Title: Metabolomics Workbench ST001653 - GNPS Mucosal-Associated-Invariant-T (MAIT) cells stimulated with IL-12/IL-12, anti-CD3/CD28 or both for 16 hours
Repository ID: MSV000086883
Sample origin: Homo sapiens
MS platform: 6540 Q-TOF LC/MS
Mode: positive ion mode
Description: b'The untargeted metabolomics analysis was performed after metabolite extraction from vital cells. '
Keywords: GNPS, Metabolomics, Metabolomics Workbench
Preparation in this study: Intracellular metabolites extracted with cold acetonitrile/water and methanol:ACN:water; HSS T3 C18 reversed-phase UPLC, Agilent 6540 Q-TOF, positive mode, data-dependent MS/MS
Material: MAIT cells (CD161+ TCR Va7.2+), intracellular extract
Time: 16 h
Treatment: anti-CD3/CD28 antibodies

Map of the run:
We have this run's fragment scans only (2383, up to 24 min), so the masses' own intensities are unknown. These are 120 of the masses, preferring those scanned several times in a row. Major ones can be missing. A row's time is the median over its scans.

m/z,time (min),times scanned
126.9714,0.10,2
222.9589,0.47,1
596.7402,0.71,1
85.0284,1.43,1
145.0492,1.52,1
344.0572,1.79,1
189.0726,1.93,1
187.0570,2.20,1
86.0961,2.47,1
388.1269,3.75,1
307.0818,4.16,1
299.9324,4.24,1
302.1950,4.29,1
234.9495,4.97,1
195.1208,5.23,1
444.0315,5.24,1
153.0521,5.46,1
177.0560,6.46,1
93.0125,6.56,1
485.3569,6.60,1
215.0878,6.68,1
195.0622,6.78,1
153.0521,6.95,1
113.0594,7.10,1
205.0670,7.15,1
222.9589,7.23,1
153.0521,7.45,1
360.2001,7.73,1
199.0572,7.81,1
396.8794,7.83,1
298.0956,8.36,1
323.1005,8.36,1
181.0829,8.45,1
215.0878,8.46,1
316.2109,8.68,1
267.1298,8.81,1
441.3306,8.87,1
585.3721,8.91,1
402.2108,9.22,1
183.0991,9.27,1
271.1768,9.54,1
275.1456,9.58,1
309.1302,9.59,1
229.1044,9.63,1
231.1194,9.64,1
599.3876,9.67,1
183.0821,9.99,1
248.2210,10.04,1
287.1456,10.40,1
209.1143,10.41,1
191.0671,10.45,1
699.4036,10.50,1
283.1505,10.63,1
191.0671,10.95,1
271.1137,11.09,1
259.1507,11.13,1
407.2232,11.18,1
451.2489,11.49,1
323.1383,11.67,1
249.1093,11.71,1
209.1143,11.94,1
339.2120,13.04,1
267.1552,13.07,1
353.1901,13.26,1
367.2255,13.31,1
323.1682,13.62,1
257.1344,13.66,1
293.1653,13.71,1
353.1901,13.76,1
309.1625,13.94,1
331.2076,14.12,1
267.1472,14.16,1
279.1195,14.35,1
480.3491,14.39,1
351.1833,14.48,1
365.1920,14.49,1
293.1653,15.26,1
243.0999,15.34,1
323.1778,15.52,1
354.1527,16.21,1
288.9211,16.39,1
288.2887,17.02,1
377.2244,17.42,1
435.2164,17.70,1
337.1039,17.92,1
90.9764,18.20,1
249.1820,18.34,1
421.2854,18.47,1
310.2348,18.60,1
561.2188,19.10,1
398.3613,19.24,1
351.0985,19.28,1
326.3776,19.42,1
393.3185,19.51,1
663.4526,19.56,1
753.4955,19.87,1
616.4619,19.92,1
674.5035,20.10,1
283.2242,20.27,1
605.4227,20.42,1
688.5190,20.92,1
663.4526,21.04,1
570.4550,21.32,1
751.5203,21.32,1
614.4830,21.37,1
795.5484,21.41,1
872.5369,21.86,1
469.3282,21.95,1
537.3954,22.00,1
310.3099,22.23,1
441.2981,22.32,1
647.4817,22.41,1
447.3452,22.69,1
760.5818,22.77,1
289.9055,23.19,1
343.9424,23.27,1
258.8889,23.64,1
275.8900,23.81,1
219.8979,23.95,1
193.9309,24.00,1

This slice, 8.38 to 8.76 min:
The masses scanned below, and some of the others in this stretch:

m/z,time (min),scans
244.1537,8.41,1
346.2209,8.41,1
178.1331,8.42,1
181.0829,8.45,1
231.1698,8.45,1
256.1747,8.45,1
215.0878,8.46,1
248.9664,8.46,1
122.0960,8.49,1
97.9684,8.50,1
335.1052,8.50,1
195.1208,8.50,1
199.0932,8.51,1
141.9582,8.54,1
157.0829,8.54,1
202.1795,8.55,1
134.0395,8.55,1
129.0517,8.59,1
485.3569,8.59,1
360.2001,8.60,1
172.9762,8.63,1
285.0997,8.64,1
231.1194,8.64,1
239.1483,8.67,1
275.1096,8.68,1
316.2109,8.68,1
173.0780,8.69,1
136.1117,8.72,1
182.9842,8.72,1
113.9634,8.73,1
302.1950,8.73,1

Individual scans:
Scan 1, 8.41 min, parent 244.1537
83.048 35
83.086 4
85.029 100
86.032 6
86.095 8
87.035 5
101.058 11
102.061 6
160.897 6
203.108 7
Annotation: The ion is C12H22NO4+. This scan alone may not settle the call.
Peaks: 85.029: C4H5O2+; 83.086: C6H11+; 83.048: C5H7O+

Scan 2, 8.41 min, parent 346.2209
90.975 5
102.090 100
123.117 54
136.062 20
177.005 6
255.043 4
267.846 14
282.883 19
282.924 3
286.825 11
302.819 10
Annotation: C17H32NO6+; most likely C17H31NO6 as [M+H]+. No structure assigned. This scan alone may not settle the call.
Possible structures for C17H31NO6 [M+H]+ (probability): CC1(C)CC(OC(=O)CCC(=O)OCCO)CC(C)(C)N1CCO (in silico) 13%; CC1(C)CC(OCCOC(=O)CCC(=O)O)CC(C)(C)N1CCO (in silico) 4%; something else 83%
Peaks: 123.117: C9H15+; 102.090: C5H12NO+

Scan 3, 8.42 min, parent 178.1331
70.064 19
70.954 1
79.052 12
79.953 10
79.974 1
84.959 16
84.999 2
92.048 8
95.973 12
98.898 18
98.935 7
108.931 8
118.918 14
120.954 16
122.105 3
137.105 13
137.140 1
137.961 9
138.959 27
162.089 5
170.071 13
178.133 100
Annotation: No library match. Formula: undetermined.

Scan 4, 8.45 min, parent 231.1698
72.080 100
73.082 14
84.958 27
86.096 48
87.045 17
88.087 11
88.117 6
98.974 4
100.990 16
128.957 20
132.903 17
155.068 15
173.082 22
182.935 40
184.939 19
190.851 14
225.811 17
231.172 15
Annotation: C11H23N2O3+; most likely C11H22N2O3 as [M+H]+. No structure assigned. Much of the strong signal is not assigned to this ion.

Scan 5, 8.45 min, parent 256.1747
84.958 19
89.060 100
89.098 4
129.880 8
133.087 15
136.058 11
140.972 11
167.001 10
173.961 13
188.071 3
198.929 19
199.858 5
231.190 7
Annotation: Tentatively pentaethylene glycol, OCCOCCOCCOCCOCCO (C10H22O6, [M+NH4]+). This scan alone may not settle the call.
Possible structures for C10H22O6 [M+NH4]+ (probability): pentaethylene glycol, OCCOCCOCCOCCOCCO 53%; something else 47%
Peaks: 89.060: C4H9O2+

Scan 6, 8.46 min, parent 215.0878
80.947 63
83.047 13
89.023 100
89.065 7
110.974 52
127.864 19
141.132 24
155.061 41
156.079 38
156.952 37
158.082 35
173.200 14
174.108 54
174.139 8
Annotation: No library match. Formula: undetermined.

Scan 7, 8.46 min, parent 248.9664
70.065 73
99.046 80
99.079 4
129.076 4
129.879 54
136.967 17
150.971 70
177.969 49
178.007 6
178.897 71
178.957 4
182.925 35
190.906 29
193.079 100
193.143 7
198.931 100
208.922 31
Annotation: Reads as inorganic or metal-containing ion.

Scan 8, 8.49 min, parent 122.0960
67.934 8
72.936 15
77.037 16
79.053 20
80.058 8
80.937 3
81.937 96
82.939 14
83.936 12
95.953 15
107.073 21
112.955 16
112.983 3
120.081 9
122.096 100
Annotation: C8H12N+; most likely C8H11N as [M+H]+. No structure assigned. Much of the strong signal is not assigned to this ion.

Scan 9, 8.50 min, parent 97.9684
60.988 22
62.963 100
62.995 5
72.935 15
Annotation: Reads as inorganic or metal-containing ion.

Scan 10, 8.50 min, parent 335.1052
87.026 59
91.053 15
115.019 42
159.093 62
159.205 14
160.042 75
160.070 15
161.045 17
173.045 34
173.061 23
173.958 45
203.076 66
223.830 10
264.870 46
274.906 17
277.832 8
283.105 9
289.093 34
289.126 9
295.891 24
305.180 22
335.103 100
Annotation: C16H19N2O4S+; most likely C16H18N2O4S as [M+H]+. No structure assigned.

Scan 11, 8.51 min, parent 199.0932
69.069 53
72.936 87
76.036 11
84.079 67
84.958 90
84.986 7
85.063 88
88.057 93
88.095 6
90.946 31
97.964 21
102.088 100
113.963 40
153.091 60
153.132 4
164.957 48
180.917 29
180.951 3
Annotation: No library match. Formula: undetermined.

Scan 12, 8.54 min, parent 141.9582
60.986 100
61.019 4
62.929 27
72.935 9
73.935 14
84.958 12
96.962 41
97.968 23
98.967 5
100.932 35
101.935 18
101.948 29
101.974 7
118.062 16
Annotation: Reads as inorganic or metal-containing ion.

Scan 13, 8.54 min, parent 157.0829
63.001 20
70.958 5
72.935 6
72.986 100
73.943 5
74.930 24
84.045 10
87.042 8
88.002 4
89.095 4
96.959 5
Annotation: Reads as inorganic or metal-containing ion.

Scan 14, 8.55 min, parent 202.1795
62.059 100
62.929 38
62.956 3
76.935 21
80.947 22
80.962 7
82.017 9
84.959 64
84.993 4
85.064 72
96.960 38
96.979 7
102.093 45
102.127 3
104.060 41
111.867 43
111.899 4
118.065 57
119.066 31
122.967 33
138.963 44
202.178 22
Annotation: Tentatively 4-Hydroxy-1-(2-hydroxyethyl)-2,2,6,6-tetramethylpiperidine, CC1(C)CC(O)CC(C)(C)N1CCO (C11H23NO2, [M+H]+). Much of the strong signal is not assigned to this ion.

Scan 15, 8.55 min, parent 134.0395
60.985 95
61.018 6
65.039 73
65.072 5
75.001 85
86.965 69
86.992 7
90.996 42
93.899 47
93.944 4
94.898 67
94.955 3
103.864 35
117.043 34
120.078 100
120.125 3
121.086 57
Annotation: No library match. Formula: undetermined.

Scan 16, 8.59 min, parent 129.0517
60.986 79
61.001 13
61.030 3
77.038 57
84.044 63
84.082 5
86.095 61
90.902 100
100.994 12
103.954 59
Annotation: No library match. Formula: undetermined.

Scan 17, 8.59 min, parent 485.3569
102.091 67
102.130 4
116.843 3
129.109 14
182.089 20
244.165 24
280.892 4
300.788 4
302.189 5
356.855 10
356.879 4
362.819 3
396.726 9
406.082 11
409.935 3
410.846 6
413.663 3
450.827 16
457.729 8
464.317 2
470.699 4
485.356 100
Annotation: Tentative composition C26H49N2O6+. This scan alone may not settle the call.
Possible structures for C26H48N2O6 [M+H]+ (probability): CC(O)N1C(C)(C)CC(OC(=O)CCC(=O)OC2CC(C)(C)N(C(C)O)C(C)(C)C2)CC1(C)C 13%; CC1(C)CC(OC(=O)CCC(=O)OC2CC(C)(C)N(CCO)C(C)(C)C2)CC(C)(C)N1CCO 12%; CCON1C(C)(C)CC(OC(=O)CCC(=O)OC2CC(C)(C)N(OCC)C(C)(C)C2)CC1(C)C 8%; CC(O)N1C(C)(C)CC(C(CC(=O)O)(C(=O)O)C2CC(C)(C)N(C(C)O)C(C)(C)C2)CC1(C)C 3%; something else 64%
Peaks: 485.356: C26H49N2O6+ precursor; 102.091: C5H12NO+

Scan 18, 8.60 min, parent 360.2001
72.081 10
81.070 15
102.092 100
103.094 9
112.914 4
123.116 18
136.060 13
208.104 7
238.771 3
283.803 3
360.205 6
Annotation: Tentative composition C17H30NO7+. This scan alone may not settle the call.

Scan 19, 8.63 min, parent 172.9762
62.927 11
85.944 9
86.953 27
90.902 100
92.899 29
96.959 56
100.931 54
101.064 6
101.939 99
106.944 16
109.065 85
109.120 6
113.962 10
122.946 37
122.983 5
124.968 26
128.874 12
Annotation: Reads as inorganic or metal-containing ion.

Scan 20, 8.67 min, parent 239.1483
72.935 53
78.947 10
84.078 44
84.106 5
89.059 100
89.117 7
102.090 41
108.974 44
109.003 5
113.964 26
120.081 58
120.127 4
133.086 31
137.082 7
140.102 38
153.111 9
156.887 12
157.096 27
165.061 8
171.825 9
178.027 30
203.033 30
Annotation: Possibly a dimer of the ion at 120.081. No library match. Formula: undetermined.

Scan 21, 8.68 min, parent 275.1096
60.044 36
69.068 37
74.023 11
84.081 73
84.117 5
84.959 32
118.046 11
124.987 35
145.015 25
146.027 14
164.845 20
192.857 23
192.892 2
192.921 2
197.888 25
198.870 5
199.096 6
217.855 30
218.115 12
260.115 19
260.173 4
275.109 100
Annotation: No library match. Formula: undetermined.

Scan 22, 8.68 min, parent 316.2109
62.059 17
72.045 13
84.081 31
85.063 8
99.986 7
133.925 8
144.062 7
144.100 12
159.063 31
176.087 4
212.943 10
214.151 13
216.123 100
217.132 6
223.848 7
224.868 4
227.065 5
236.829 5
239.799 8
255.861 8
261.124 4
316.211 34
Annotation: C16H30NO5+; most likely C16H29NO5 as [M+H]+. No structure assigned.
Possible structures for C16H29NO5 [M+H]+ (probability): COC(=O)CCC(=O)OCCN1C(C)(C)CC(O)CC1(C)C 38%; C=C(CC(=O)OC)OOCCN1C(C)(C)CC(O)CC1(C)C 20%; something else 42%
Peaks: 316.211: C16H30NO5+ precursor; 216.123: C10H18NO4+; 84.081: C5H10N+; 72.045: C3H6NO+; 62.059: C2H8NO+

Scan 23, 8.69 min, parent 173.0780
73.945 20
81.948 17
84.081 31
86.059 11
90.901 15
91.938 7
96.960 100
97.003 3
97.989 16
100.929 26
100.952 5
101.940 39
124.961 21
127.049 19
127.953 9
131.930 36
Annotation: Reads as inorganic or metal-containing ion. This scan alone may not settle the call.

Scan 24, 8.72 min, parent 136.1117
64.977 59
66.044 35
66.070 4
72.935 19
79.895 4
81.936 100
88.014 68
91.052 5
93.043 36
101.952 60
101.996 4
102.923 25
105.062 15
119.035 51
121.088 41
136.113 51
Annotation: Tentative composition C9H14N+. Much of the strong signal is not assigned to this ion.

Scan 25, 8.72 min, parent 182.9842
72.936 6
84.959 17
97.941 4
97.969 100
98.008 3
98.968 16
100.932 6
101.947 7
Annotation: Reads as inorganic or metal-containing ion.

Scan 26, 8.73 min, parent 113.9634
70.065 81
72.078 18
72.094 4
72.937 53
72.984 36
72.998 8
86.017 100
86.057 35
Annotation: Reads as inorganic or metal-containing ion. This scan alone may not settle the call.

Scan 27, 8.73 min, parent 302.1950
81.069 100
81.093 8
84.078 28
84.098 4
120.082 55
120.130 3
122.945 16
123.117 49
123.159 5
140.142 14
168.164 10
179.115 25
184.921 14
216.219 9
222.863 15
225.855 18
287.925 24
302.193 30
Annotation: C15H28NO5+; most likely C15H27NO5 as [M+H]+. No structure assigned. This scan alone may not settle the call.
Possible structures for C15H27NO5 [M+H]+ (probability): CC1(C)CC(OC(=O)CCC(=O)O)CC(C)(C)N1CCO 15%; CCON1C(C)(C)CC(OC(=O)CCC(=O)O)CC1(C)C 3%; something else 82%
Peaks: 302.193: C15H28NO5+ precursor; 140.142: C9H18N+; 123.117: C9H15+; 81.069: C6H9+

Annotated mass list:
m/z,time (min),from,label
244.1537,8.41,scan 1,probably C12H22NO4+
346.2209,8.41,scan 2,probably C17H31NO6 [M+H]+
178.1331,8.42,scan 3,not assigned
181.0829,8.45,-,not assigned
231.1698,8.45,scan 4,probably C11H22N2O3 [M+H]+ (the spectrum may be mixed)
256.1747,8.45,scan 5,"tentatively pentaethylene glycol, C10H22O6 [M+NH4]+, usually a lab contaminant"
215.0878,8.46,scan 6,not assigned
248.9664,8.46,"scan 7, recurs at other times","probably an inorganic or metal-containing ion (perhaps background, or a peak's tail)"
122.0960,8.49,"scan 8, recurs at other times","probably C8H11N [M+H]+ (the spectrum may be mixed) (perhaps background, or a peak's tail)"
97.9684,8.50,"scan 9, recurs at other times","probably an inorganic or metal-containing ion (perhaps background, or a peak's tail)"
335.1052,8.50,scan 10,probably C16H18N2O4S [M+H]+
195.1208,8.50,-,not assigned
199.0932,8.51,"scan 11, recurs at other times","not assigned (perhaps background, or a peak's tail)"
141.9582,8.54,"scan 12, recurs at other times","probably an inorganic or metal-containing ion (perhaps background, or a peak's tail)"
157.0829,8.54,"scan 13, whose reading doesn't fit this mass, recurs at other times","not assigned (perhaps background, or a peak's tail)"
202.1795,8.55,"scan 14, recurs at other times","tentatively 4-Hydroxy-1-(2-hydroxyethyl)-2,2,6,6-tetramethylpiperidine, C11H23NO2 [M+H]+ (the spectrum may be mixed), usually a lab contaminant (perhaps background, or a peak's tail)"
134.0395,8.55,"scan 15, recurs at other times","not assigned (perhaps background, or a peak's tail)"
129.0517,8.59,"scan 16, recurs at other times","not assigned (perhaps background, or a peak's tail)"
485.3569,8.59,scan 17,tentatively C26H49N2O6+
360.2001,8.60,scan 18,tentatively C17H30NO7+
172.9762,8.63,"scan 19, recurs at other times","probably an inorganic or metal-containing ion (perhaps background, or a peak's tail)"
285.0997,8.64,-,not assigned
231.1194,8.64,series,"likely an ethoxylated polymer, one of a series 44.026 Da apart in neutral mass"
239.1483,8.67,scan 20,not assigned
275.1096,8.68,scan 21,not assigned
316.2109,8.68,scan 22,probably C16H29NO5 [M+H]+
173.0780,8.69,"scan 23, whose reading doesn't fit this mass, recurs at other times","not assigned (perhaps background, or a peak's tail)"
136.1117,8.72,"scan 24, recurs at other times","tentatively C9H14N+ (the spectrum may be mixed) (perhaps background, or a peak's tail)"
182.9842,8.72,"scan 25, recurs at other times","probably an inorganic or metal-containing ion (perhaps background, or a peak's tail)"
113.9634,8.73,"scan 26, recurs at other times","probably an inorganic or metal-containing ion (perhaps background, or a peak's tail)"
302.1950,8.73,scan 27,probably C15H27NO5 [M+H]+